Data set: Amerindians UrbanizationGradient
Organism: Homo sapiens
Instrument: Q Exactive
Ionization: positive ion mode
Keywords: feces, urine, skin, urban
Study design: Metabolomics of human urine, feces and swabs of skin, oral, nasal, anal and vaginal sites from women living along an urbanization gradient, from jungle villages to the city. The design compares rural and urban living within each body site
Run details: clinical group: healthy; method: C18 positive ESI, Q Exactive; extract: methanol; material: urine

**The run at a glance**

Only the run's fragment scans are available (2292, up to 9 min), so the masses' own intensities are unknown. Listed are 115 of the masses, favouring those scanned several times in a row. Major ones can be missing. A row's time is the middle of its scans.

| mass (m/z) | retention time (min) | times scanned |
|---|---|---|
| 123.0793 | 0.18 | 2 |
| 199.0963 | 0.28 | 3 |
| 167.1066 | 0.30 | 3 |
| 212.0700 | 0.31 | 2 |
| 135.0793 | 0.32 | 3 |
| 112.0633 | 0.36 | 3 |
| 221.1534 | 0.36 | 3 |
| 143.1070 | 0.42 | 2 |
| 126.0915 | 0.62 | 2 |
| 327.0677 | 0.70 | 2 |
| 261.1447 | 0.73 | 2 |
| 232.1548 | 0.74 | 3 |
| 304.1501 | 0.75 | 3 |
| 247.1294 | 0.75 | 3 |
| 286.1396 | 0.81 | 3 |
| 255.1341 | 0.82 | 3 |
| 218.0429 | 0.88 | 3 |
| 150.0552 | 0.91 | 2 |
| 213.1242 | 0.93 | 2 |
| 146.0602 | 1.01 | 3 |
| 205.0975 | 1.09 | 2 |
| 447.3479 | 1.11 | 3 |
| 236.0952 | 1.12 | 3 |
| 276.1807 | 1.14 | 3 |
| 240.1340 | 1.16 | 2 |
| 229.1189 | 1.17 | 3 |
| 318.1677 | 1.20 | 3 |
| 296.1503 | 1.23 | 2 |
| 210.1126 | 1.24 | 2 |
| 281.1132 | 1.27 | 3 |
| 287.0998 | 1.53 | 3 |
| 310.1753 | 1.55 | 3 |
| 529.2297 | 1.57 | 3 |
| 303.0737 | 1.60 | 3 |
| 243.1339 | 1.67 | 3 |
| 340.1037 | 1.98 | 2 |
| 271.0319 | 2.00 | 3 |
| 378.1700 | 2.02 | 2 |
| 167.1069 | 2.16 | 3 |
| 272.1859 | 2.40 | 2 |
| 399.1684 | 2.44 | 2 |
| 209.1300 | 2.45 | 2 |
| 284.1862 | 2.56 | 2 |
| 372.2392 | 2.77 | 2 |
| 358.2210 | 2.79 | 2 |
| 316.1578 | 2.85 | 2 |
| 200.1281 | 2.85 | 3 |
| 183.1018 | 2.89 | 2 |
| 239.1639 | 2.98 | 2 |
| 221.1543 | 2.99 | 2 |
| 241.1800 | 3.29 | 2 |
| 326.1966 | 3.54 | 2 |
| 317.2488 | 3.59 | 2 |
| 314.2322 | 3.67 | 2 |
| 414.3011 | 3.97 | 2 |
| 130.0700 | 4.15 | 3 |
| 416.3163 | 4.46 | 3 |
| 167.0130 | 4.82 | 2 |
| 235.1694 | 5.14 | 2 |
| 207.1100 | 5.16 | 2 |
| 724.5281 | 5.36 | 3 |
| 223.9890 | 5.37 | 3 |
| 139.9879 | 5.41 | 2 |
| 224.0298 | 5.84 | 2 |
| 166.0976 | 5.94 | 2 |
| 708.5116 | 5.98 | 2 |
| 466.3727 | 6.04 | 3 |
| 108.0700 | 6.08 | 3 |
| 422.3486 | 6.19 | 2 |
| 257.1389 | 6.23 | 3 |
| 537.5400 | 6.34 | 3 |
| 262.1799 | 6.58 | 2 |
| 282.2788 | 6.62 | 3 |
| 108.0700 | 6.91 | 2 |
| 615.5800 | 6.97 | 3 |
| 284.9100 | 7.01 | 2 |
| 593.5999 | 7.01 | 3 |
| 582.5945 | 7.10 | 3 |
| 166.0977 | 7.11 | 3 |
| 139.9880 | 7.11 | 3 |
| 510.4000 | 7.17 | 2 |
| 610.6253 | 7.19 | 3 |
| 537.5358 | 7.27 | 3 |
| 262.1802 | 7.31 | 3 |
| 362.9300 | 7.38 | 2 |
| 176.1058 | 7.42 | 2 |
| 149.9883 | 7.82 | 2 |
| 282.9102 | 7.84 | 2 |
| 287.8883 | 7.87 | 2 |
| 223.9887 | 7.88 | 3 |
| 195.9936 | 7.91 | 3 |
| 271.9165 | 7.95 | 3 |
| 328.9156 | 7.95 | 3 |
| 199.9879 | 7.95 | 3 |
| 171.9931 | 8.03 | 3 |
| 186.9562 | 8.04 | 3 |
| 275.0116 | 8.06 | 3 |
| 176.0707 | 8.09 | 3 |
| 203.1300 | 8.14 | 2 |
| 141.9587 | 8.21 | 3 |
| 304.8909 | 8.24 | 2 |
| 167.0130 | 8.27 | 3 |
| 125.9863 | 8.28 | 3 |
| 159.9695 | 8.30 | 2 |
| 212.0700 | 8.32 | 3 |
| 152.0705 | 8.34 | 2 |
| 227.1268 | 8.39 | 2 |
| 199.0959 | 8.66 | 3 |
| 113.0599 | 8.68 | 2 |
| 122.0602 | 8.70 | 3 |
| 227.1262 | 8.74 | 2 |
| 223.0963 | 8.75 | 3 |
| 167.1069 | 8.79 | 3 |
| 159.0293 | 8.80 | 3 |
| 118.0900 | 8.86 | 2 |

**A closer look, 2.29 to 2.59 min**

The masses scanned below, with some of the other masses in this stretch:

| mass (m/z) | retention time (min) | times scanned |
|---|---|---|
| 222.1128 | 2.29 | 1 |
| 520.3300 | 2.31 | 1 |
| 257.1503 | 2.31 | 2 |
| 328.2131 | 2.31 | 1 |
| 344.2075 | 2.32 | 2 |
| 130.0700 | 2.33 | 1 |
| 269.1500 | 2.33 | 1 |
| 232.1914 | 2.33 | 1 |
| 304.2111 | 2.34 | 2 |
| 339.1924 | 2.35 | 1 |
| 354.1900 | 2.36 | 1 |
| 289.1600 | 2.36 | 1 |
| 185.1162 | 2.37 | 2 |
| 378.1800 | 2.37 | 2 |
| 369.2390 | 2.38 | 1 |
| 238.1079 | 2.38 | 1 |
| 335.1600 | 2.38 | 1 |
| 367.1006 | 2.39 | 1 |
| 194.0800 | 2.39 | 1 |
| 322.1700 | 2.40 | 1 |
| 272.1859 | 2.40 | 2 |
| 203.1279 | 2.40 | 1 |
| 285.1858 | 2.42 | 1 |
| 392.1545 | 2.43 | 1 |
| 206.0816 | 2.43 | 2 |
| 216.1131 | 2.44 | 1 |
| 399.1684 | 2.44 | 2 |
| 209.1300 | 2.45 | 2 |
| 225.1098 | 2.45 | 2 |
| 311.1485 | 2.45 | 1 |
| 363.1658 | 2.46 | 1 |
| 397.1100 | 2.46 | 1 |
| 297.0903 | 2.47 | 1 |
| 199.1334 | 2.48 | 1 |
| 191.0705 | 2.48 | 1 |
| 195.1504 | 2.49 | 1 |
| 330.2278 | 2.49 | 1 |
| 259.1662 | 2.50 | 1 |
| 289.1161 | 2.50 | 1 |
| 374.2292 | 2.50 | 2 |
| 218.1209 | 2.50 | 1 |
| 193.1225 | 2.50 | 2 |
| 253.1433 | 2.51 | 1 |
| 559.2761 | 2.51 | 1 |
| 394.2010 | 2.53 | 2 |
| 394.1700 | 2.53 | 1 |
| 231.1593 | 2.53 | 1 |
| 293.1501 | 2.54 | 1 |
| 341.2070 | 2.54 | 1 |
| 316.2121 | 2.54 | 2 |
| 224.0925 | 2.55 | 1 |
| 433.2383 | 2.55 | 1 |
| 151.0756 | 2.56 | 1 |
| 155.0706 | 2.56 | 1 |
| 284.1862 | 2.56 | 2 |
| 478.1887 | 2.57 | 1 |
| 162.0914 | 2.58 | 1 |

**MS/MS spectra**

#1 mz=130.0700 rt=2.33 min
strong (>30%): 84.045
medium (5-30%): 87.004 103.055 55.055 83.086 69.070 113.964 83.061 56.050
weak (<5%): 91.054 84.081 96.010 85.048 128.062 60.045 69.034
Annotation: Low-mass fragments fit 83.086 C6H11+, 69.070 C5H9+, 56.050 C3H6N+, 55.055 C4H7+.

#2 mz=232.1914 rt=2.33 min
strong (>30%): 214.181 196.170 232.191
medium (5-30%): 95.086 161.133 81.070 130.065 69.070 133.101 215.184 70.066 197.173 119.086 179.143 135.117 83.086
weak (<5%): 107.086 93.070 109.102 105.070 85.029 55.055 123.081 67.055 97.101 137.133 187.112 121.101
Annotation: Likely formula C12H25NO3 ([M+H]+, ion C12H26NO3+).
Annotated peaks: m/z 69.070 C5H9+; m/z 70.066 C4H8N+; m/z 81.070 C6H9+; m/z 83.086 C6H11+; m/z 85.029 C4H5O2+; m/z 93.070 C7H9+; m/z 95.086 C7H11+; m/z 105.070 C8H9+; m/z 107.086 C8H11+; m/z 109.102 C8H13+; m/z 119.086 C9H11+; m/z 133.101 C10H13+; m/z 135.117 C10H15+; m/z 161.133 C12H17+; m/z 179.143 C12H19O+ loss of 2 H2O + NH3; m/z 196.170 C12H22NO+ loss of 2 H2O; m/z 214.181 C12H24NO2+ loss of H2O; m/z 232.191 C12H26NO3+ precursor

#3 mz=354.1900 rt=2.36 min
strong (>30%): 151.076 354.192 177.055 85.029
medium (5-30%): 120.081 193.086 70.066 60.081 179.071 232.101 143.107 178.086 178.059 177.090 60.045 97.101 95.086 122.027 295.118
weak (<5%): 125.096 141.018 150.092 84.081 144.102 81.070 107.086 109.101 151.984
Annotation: Likely formula C18H27NO6 ([M+H]+, ion C18H28NO6+).
Annotated peaks: m/z 60.045 C2H6NO+; m/z 60.081 C3H10N+; m/z 70.066 C4H8N+; m/z 85.029 C4H5O2+; m/z 95.086 C7H11+; m/z 97.101 C7H13+; m/z 120.081 C8H10N+; m/z 125.096 C8H13O+; m/z 141.018 C6H5O4+; m/z 143.107 C8H15O2+; m/z 150.092 C9H12NO+; m/z 151.076 C9H11O2+; m/z 177.055 C10H9O3+; m/z 178.086 C10H12NO2+; m/z 179.071 C10H11O3+; m/z 193.086 C11H13O3+; m/z 295.118 C15H19O6+ loss of C3H9N; m/z 354.192 C18H28NO6+ precursor
Structure candidates for C18H27NO6 [M+H]+, most likely first: COc1ccc(CCC(=O)OC(CC(=O)[O-])C[N+](C)(C)C)cc1OC (in silico) 15%; other 85%

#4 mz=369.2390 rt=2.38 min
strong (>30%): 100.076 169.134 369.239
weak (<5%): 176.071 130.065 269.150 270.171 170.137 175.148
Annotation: Best ion formula, uncertain: C19H33N2O5+.
Annotated peaks: m/z 100.076 C5H10NO+; m/z 130.065 C9H8N+; m/z 169.134 C9H17N2O+; m/z 176.071 C10H10NO2+; m/z 369.239 C19H33N2O5+ precursor

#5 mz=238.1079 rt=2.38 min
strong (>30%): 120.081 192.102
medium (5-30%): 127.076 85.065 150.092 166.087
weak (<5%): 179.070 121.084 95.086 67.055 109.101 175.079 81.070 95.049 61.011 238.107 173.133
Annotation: The ion is C12H16NO4+. Class: Carboxylic acids and derivatives.
Annotated peaks: m/z 85.065 C5H9O+; m/z 120.081 C8H10N+; m/z 127.076 C7H11O2+; m/z 150.092 C9H12NO+ loss of C3H4O3; m/z 166.087 C9H12NO2+ loss of C3H4O2; m/z 192.102 C11H14NO2+ loss of CH2O2; m/z 238.107 C12H16NO4+ precursor

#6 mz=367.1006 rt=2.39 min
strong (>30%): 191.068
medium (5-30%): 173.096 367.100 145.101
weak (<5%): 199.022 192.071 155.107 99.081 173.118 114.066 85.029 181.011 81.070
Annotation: Likely formula C15H20O9 ([M+Na]+, ion C15H20NaO9+).
Annotated peaks: m/z 145.101 C11H13+; m/z 173.096 C12H13O+; m/z 191.068 C9H12NaO3+; m/z 199.022 C6H8NaO6+; m/z 367.100 C15H20NaO9+ precursor

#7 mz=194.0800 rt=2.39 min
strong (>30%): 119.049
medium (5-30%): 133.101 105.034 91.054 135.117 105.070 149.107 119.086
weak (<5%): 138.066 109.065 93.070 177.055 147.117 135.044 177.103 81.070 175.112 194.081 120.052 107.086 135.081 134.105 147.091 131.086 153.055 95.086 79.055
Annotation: The ion is C10H12NO3+.
Annotated peaks: m/z 91.054 C7H7+; m/z 93.070 C7H9+; m/z 105.034 C7H5O+ loss of C3H7NO2; m/z 105.070 C8H9+ loss of C2H3NO3; m/z 109.065 C7H9O+ loss of C3H3NO2; m/z 119.049 C8H7O+ loss of C2H5NO2; m/z 119.086 C9H11+ loss of CHNO3; m/z 177.055 C10H9O3+ loss of NH3; m/z 194.081 C10H12NO3+ precursor

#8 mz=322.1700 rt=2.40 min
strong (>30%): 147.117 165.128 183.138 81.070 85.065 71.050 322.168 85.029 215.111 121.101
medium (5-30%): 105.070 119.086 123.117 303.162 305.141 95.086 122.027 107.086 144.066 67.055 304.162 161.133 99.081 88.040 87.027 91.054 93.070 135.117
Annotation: Likely formula C14H27NO5S ([M+H]+, ion C14H28NO5S+). Class: Carboxylic acids and derivatives.
Annotated peaks: m/z 67.055 C5H7+; m/z 71.050 C4H7O+; m/z 81.070 C6H9+; m/z 85.029 C4H5O2+; m/z 85.065 C5H9O+; m/z 87.027 C4H7S+; m/z 88.040 C3H6NO2+; m/z 91.054 C7H7+; m/z 93.070 C7H9+; m/z 95.086 C7H11+; m/z 99.081 C6H11O+; m/z 105.070 C8H9+; m/z 107.086 C8H11+; m/z 119.086 C9H11+; m/z 121.101 C9H13+; m/z 122.027 C3H8NO2S+; m/z 123.117 C9H15+; m/z 135.117 C10H15+; m/z 144.066 C6H10NO3+; m/z 147.117 C11H15+; m/z 161.133 C12H17+; m/z 165.128 C11H17O+; m/z 183.138 C11H19O2+; m/z 215.111 C11H19O2S+; m/z 305.141 C14H25O5S+ loss of NH3; m/z 322.168 C14H28NO5S+ precursor

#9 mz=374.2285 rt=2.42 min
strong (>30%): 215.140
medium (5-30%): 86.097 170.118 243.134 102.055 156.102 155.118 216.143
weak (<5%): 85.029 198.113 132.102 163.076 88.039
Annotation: Likely formula C17H31N3O6 ([M+H]+, ion C17H32N3O6+).
Annotated peaks: m/z 85.029 C4H5O2+; m/z 86.097 C5H12N+; m/z 102.055 C4H8NO2+; m/z 155.118 C8H15N2O+; m/z 156.102 C8H14NO2+; m/z 170.118 C9H16NO2+; m/z 215.140 C10H19N2O3+; m/z 243.134 C11H19N2O4+

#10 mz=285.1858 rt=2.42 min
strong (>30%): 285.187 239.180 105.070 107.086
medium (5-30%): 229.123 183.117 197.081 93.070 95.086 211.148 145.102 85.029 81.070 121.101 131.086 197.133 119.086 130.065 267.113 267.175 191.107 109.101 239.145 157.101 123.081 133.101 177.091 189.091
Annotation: Mass differences fit H2O to 267.175, CH2O2 to 239.180, C2H6O to 239.145, C4H8 to 229.123. Low-mass fragments fit 157.101 C12H13+, 145.102 C11H13+, 133.101 C10H13+, 131.086 C10H11+, 123.081 C8H11O+, 121.101 C9H13+, 119.086 C9H11+, 109.101 C8H13+, 107.086 C8H11+, 105.070 C8H9+, 95.086 C7H11+, 93.070 C7H9+, 85.029 C4H5O2+, 81.070 C6H9+.

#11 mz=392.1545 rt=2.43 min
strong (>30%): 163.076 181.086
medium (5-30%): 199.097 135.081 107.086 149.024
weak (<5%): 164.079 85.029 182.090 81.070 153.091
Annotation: Likely formula C16H22O10 ([M+NH4]+, ion C16H26NO10+).
Annotated peaks: m/z 107.086 C8H11+; m/z 135.081 C9H11O+; m/z 149.024 C8H5O3+; m/z 163.076 C10H11O2+; m/z 181.086 C10H13O3+; m/z 199.097 C10H15O4+
Structure candidates for C16H22O10 [M+NH4]+, most likely first: CC(=CC1C(C(=O)OC2OC(C(=O)O)C(O)C(O)C2O)C1(C)C)C(=O)O 13%; other 87%

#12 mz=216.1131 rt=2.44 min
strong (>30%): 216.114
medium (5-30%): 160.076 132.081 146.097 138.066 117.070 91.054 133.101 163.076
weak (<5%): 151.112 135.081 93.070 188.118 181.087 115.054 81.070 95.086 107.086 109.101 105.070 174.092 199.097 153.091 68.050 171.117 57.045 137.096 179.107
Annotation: Likely formula C12H13N3O ([M+H]+, ion C12H14N3O+).
Annotated peaks: m/z 57.045 C2H5N2+; m/z 68.050 C4H6N+; m/z 81.070 C6H9+; m/z 91.054 C7H7+; m/z 93.070 C7H9+; m/z 95.086 C7H11+; m/z 105.070 C8H9+; m/z 107.086 C8H11+; m/z 115.054 C9H7+; m/z 117.070 C9H9+ loss of C3H5N3O; m/z 132.081 C9H10N+ loss of C3H4N2O; m/z 133.101 C10H13+ loss of C2HN3O; m/z 135.081 C9H11O+ loss of C3H3N3; m/z 138.066 C6H8N3O+ loss of C6H6; m/z 146.097 C10H12N+ loss of C2H2N2O; m/z 160.076 C10H10NO+ loss of C2H4N2; m/z 174.092 C11H12NO+ loss of CH2N2; m/z 188.118 C11H14N3+ loss of CO; m/z 216.114 C12H14N3O+ precursor

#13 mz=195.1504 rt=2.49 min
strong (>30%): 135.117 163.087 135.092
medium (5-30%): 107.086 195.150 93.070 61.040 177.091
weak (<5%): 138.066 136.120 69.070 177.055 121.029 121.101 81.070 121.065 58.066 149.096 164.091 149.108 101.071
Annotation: The ion is C11H19N2O+. A better scan would help confirm this.
Annotated peaks: m/z 93.070 C7H9+; m/z 107.086 C8H11+ loss of C3H8N2O; m/z 135.092 C8H11N2+ loss of C3H8O; m/z 135.117 C10H15+ loss of CH4N2O; m/z 195.150 C11H19N2O+ precursor

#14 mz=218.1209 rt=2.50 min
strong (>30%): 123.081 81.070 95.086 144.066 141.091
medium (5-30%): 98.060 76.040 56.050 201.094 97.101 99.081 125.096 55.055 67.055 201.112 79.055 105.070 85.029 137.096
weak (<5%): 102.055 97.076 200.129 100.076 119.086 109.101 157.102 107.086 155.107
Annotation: Best ion formula, uncertain: C10H20NO2S+.
Annotated peaks: m/z 55.055 C4H7+; m/z 56.050 C3H6N+; m/z 67.055 C5H7+; m/z 76.040 C2H6NO2+; m/z 79.055 C6H7+; m/z 81.070 C6H9+; m/z 85.029 C4H5O2+; m/z 95.086 C7H11+; m/z 97.101 C7H13+; m/z 98.060 C5H8NO+; m/z 99.081 C6H11O+; m/z 100.076 C5H10NO+; m/z 102.055 C4H8NO2+; m/z 105.070 C8H9+; m/z 119.086 C9H11+; m/z 123.081 C8H11O+; m/z 125.096 C8H13O+ loss of C2H7NOS; m/z 137.096 C9H13O+; m/z 141.091 C8H13O2+ loss of C2H7NS; m/z 201.094 C10H17O2S+ loss of NH3

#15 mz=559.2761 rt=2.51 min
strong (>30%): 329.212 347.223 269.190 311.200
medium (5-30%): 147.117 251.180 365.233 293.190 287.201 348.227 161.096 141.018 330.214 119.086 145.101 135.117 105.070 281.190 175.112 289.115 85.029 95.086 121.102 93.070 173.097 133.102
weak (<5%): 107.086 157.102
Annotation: Likely formula C27H42O12 ([M+H]+, ion C27H43O12+). Class: Steroids and steroid derivatives.
Annotated peaks: m/z 85.029 C4H5O2+; m/z 93.070 C7H9+; m/z 95.086 C7H11+; m/z 105.070 C8H9+; m/z 107.086 C8H11+; m/z 119.086 C9H11+; m/z 121.102 C9H13+; m/z 133.102 C10H13+; m/z 135.117 C10H15+; m/z 141.018 C6H5O4+; m/z 145.101 C11H13+; m/z 147.117 C11H15+; m/z 157.102 C12H13+; m/z 161.096 C11H13O+; m/z 173.097 C12H13O+; m/z 175.112 C12H15O+; m/z 251.180 C19H23+; m/z 269.190 C19H25O+; m/z 281.190 C20H25O+; m/z 287.201 C19H27O2+; m/z 293.190 C21H25O+; m/z 329.212 C21H29O3+; m/z 347.223 C21H31O4+; m/z 365.233 C21H33O5+

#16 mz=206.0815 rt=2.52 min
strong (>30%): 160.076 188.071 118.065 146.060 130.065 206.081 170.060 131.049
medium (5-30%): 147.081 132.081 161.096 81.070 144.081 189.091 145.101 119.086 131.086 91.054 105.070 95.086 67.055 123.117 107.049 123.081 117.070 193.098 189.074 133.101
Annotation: C11H11NO3, [M+H]+: Indolelactic acid or an isomer (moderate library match). O=C(O)C(O)Cc1c[nH]c2ccccc12.
Annotated peaks: m/z 117.070 C9H9+ loss of C2H3NO3; m/z 118.065 C8H8N+ loss of C3H4O3; m/z 130.065 C9H8N+ loss of C2H4O3; m/z 132.081 C9H10N+ loss of C2H2O3; m/z 144.081 C10H10N+ loss of CH2O3; m/z 146.060 C9H8NO+ loss of C2H4O2; m/z 160.076 C10H10NO+ loss of CH2O2; m/z 170.060 C11H8NO+ loss of 2 H2O; m/z 188.071 C11H10NO2+ loss of H2O; m/z 206.081 C11H12NO3+ precursor

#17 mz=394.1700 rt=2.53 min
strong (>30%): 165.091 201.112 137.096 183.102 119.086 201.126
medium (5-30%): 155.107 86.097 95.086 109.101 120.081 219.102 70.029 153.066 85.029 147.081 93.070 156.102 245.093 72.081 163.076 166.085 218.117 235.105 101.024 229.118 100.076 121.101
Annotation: The ion is C16H28NO10+.
Annotated peaks: m/z 85.029 C4H5O2+; m/z 93.070 C7H9+; m/z 95.086 C7H11+; m/z 101.024 C4H5O3+; m/z 109.101 C8H13+; m/z 119.086 C9H11+; m/z 121.101 C9H13+; m/z 137.096 C9H13O+; m/z 147.081 C10H11O+; m/z 155.107 C9H15O2+; m/z 156.102 C8H14NO2+; m/z 163.076 C10H11O2+; m/z 165.091 C10H13O2+; m/z 183.102 C10H15O3+; m/z 201.112 C10H17O4+; m/z 219.102 C13H15O3+

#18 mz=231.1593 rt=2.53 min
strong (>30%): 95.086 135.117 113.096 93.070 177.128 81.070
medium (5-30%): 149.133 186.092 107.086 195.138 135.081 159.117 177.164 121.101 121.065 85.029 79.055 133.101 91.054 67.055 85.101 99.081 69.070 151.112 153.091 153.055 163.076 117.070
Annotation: Likely formula C12H22O4 ([M+H]+, ion C12H23O4+).
Annotated peaks: m/z 67.055 C5H7+; m/z 69.070 C5H9+; m/z 79.055 C6H7+; m/z 81.070 C6H9+; m/z 85.029 C4H5O2+; m/z 85.101 C6H13+; m/z 91.054 C7H7+; m/z 93.070 C7H9+; m/z 95.086 C7H11+; m/z 99.081 C6H11O+; m/z 107.086 C8H11+; m/z 113.096 C7H13O+; m/z 117.070 C9H9+; m/z 121.065 C8H9O+; m/z 121.101 C9H13+; m/z 133.101 C10H13+; m/z 135.081 C9H11O+; m/z 135.117 C10H15+; m/z 149.133 C11H17+; m/z 151.112 C10H15O+; m/z 153.091 C9H13O2+; m/z 159.117 C12H15+; m/z 177.128 C12H17O+ loss of 3 H2O; m/z 195.138 C12H19O2+ loss of 2 H2O

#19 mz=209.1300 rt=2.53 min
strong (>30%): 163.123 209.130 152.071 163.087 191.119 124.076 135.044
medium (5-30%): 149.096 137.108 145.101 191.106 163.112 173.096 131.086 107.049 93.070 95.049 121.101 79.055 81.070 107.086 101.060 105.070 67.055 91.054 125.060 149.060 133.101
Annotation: Mass differences fit H2O to 191.119, CH2O2 to 163.123. Low-mass fragments fit 163.123 C10H15N2+, 152.071 C8H10NO2+, 149.096 C10H13O+, 145.101 C11H13+, 137.108 C8H13N2+, 133.101 C10H13+, 131.086 C10H11+, 125.060 C7H9O2+, 124.076 C7H10NO+, 121.101 C9H13+, 107.086 C8H11+, 107.049 C7H7O+, 105.070 C8H9+, 101.060 C5H9O2+, 95.049 C6H7O+, 93.070 C7H9+, 91.054 C7H7+, 81.070 C6H9+, 79.055 C6H7+, 67.055 C5H7+.

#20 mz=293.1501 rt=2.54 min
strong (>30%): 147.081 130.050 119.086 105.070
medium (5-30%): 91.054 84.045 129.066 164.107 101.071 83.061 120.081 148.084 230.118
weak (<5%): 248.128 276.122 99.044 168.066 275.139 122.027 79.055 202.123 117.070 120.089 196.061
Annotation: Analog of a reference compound (NC(=O)CCC(NC(=O)CCc1ccccc1)C(=O)O); mass difference +14.0157, +CH2. (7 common, 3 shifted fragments) Likely C15H20N2O4, observed as [M+H]+. The formula is firmer than the structure.
Annotated peaks: m/z 79.055 C6H7+; m/z 83.061 C4H7N2+; m/z 84.045 C4H6NO+; m/z 91.054 C7H7+; m/z 101.071 C4H9N2O+; m/z 105.070 C8H9+; m/z 117.070 C9H9+; m/z 119.086 C9H11+; m/z 129.066 C5H9N2O2+; m/z 130.050 C5H8NO3+; m/z 147.081 C10H11O+; m/z 164.107 C10H14NO+; m/z 275.139 C15H19N2O3+ loss of H2O

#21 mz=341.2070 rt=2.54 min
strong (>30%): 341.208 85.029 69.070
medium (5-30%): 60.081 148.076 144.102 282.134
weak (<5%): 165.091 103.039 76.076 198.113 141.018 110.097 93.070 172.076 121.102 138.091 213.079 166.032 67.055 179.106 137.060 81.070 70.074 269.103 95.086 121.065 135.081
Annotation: Best ion formula, uncertain: C17H29N2O5+. A better scan would help confirm this.
Annotated peaks: m/z 60.081 C3H10N+; m/z 69.070 C5H9+; m/z 76.076 C3H10NO+; m/z 85.029 C4H5O2+; m/z 103.039 C4H7O3+; m/z 141.018 C6H5O4+; m/z 144.102 C7H14NO2+; m/z 148.076 C9H10NO+; m/z 165.091 C10H13O2+; m/z 198.113 C10H16NO3+; m/z 282.134 C14H20NO5+ loss of C3H9N; m/z 341.208 C17H29N2O5+ precursor

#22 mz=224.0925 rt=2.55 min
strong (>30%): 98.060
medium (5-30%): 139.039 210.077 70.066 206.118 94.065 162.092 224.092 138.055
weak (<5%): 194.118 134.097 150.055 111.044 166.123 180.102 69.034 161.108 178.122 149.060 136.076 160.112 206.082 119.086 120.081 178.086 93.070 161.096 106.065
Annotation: Likely formula C11H13NO4 ([M+H]+, ion C11H14NO4+).
Annotated peaks: m/z 70.066 C4H8N+; m/z 94.065 C6H8N+; m/z 98.060 C5H8NO+; m/z 111.044 C6H7O2+; m/z 134.097 C9H12N+ loss of C2H2O4; m/z 138.055 C7H8NO2+ loss of C4H6O2; m/z 139.039 C7H7O3+ loss of C4H7NO; m/z 150.055 C8H8NO2+ loss of C3H6O2; m/z 162.092 C10H12NO+ loss of CH2O3; m/z 210.077 C10H12NO4+ loss of CH2; m/z 224.092 C11H14NO4+ precursor
Structure candidates for C11H13NO4 [M+H]+, most likely first: COC(=O)c1ccc(CN2CCCC2=O)o1 (in silico) 19%; other 81%

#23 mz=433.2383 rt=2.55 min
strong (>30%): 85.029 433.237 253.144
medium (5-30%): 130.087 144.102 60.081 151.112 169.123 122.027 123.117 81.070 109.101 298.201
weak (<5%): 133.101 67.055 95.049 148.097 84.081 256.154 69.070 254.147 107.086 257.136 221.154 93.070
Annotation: Likely formula C20H36N2O6S ([M+H]+, ion C20H37N2O6S+).
Annotated peaks: m/z 60.081 C3H10N+; m/z 81.070 C6H9+; m/z 85.029 C4H5O2+; m/z 109.101 C8H13+; m/z 122.027 C3H8NO2S+; m/z 123.117 C9H15+; m/z 130.087 C6H12NO2+; m/z 133.101 C10H13+; m/z 144.102 C7H14NO2+; m/z 151.112 C10H15O+; m/z 169.123 C10H17O2+; m/z 253.144 C14H21O4+; m/z 298.201 C16H28NO4+; m/z 433.237 C20H37N2O6S+ precursor
Structure candidates for C20H36N2O6S [M+H]+, most likely first: CCCCCC=CC(CC(=O)OC(CC(=O)[O-])C[N+](C)(C)C)SCC(N)C(=O)O (in silico) 14%; CCCCCC=CC(CC(=O)OC(CCC(=O)[O-])[N+](C)(C)C)SCC(N)C(=O)O (in silico) 3%; other 83%

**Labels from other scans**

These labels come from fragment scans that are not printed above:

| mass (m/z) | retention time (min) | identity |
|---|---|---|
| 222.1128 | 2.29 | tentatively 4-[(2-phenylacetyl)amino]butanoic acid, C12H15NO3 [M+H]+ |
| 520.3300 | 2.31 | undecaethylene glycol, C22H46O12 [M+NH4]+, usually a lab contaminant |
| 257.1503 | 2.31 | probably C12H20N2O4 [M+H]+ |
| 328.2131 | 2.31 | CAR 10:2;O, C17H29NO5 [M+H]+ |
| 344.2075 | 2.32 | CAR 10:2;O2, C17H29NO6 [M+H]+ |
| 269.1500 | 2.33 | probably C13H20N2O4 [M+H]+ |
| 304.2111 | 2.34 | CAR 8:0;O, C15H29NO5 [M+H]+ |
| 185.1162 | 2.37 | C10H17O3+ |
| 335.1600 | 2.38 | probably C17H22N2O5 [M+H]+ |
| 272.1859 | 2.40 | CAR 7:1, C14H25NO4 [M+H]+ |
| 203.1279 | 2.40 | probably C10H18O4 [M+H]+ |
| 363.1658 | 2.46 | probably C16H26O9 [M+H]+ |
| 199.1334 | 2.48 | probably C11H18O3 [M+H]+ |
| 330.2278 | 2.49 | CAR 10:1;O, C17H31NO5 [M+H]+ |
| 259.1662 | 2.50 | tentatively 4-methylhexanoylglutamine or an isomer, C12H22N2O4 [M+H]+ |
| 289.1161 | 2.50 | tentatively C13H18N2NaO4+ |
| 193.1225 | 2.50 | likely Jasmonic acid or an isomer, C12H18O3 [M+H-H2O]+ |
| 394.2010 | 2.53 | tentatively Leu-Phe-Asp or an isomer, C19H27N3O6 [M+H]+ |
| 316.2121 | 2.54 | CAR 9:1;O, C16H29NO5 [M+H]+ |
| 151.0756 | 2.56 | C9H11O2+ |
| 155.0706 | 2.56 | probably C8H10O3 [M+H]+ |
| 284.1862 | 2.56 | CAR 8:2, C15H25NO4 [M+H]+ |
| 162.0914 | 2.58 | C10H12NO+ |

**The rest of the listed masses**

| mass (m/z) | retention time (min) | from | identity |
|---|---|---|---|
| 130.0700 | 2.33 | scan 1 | unlabelled |
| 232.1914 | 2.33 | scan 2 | probably C12H25NO3 [M+H]+ |
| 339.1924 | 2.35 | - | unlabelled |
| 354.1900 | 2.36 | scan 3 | probably C18H27NO6 [M+H]+ |
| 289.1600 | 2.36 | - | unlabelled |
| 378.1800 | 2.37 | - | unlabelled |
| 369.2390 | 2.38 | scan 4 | tentatively C19H33N2O5+ |
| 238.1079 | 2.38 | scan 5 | C12H16NO4+ |
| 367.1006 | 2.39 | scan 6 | probably C15H20O9 [M+Na]+ |
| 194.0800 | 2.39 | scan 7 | C10H12NO3+ |
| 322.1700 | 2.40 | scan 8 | probably C14H27NO5S [M+H]+ |
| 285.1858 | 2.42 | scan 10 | unlabelled |
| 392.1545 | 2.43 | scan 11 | probably C16H22O10 [M+NH4]+ |
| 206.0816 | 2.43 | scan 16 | tentatively Indolelactic acid or an isomer, C11H11NO3 [M+H]+ |
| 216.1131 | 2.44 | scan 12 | probably C12H13N3O [M+H]+ |
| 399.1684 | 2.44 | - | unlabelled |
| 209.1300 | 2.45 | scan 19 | unlabelled |
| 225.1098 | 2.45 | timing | probably [M+Na]+ of the molecule that gives 203.1279 (C10H18O4) |
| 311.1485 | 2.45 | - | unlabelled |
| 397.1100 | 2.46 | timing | probably [M+Na]+ of the molecule that gives 392.1545 (C16H22O10) |
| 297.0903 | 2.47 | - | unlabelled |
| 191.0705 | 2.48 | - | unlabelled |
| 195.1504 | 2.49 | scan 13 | probably C11H19N2O+ |
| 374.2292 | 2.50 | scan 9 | probably C17H31N3O6 [M+H]+ |
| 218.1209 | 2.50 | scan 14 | tentatively C10H20NO2S+ |
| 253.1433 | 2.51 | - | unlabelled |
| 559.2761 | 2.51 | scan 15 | probably C27H42O12 [M+H]+ |
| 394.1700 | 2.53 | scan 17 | C16H28NO10+ |
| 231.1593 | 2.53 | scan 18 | probably C12H22O4 [M+H]+ |
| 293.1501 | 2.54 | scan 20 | probably C15H20N2O4 [M+H]+ |
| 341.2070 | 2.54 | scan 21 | tentatively C17H29N2O5+ |
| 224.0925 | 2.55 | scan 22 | probably C11H13NO4 [M+H]+ |
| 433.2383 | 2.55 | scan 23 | probably C20H36N2O6S [M+H]+ |
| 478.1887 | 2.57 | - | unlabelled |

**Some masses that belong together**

- At 2.40 min, 2 masses probably come from one molecule, C10H18O4: 203.1279 [M+H]+ and 225.1098 [M+Na]+.
- At 2.43 min, 2 masses probably come from one molecule, C16H22O10: 392.1545 [M+NH4]+ and 397.1100 [M+Na]+.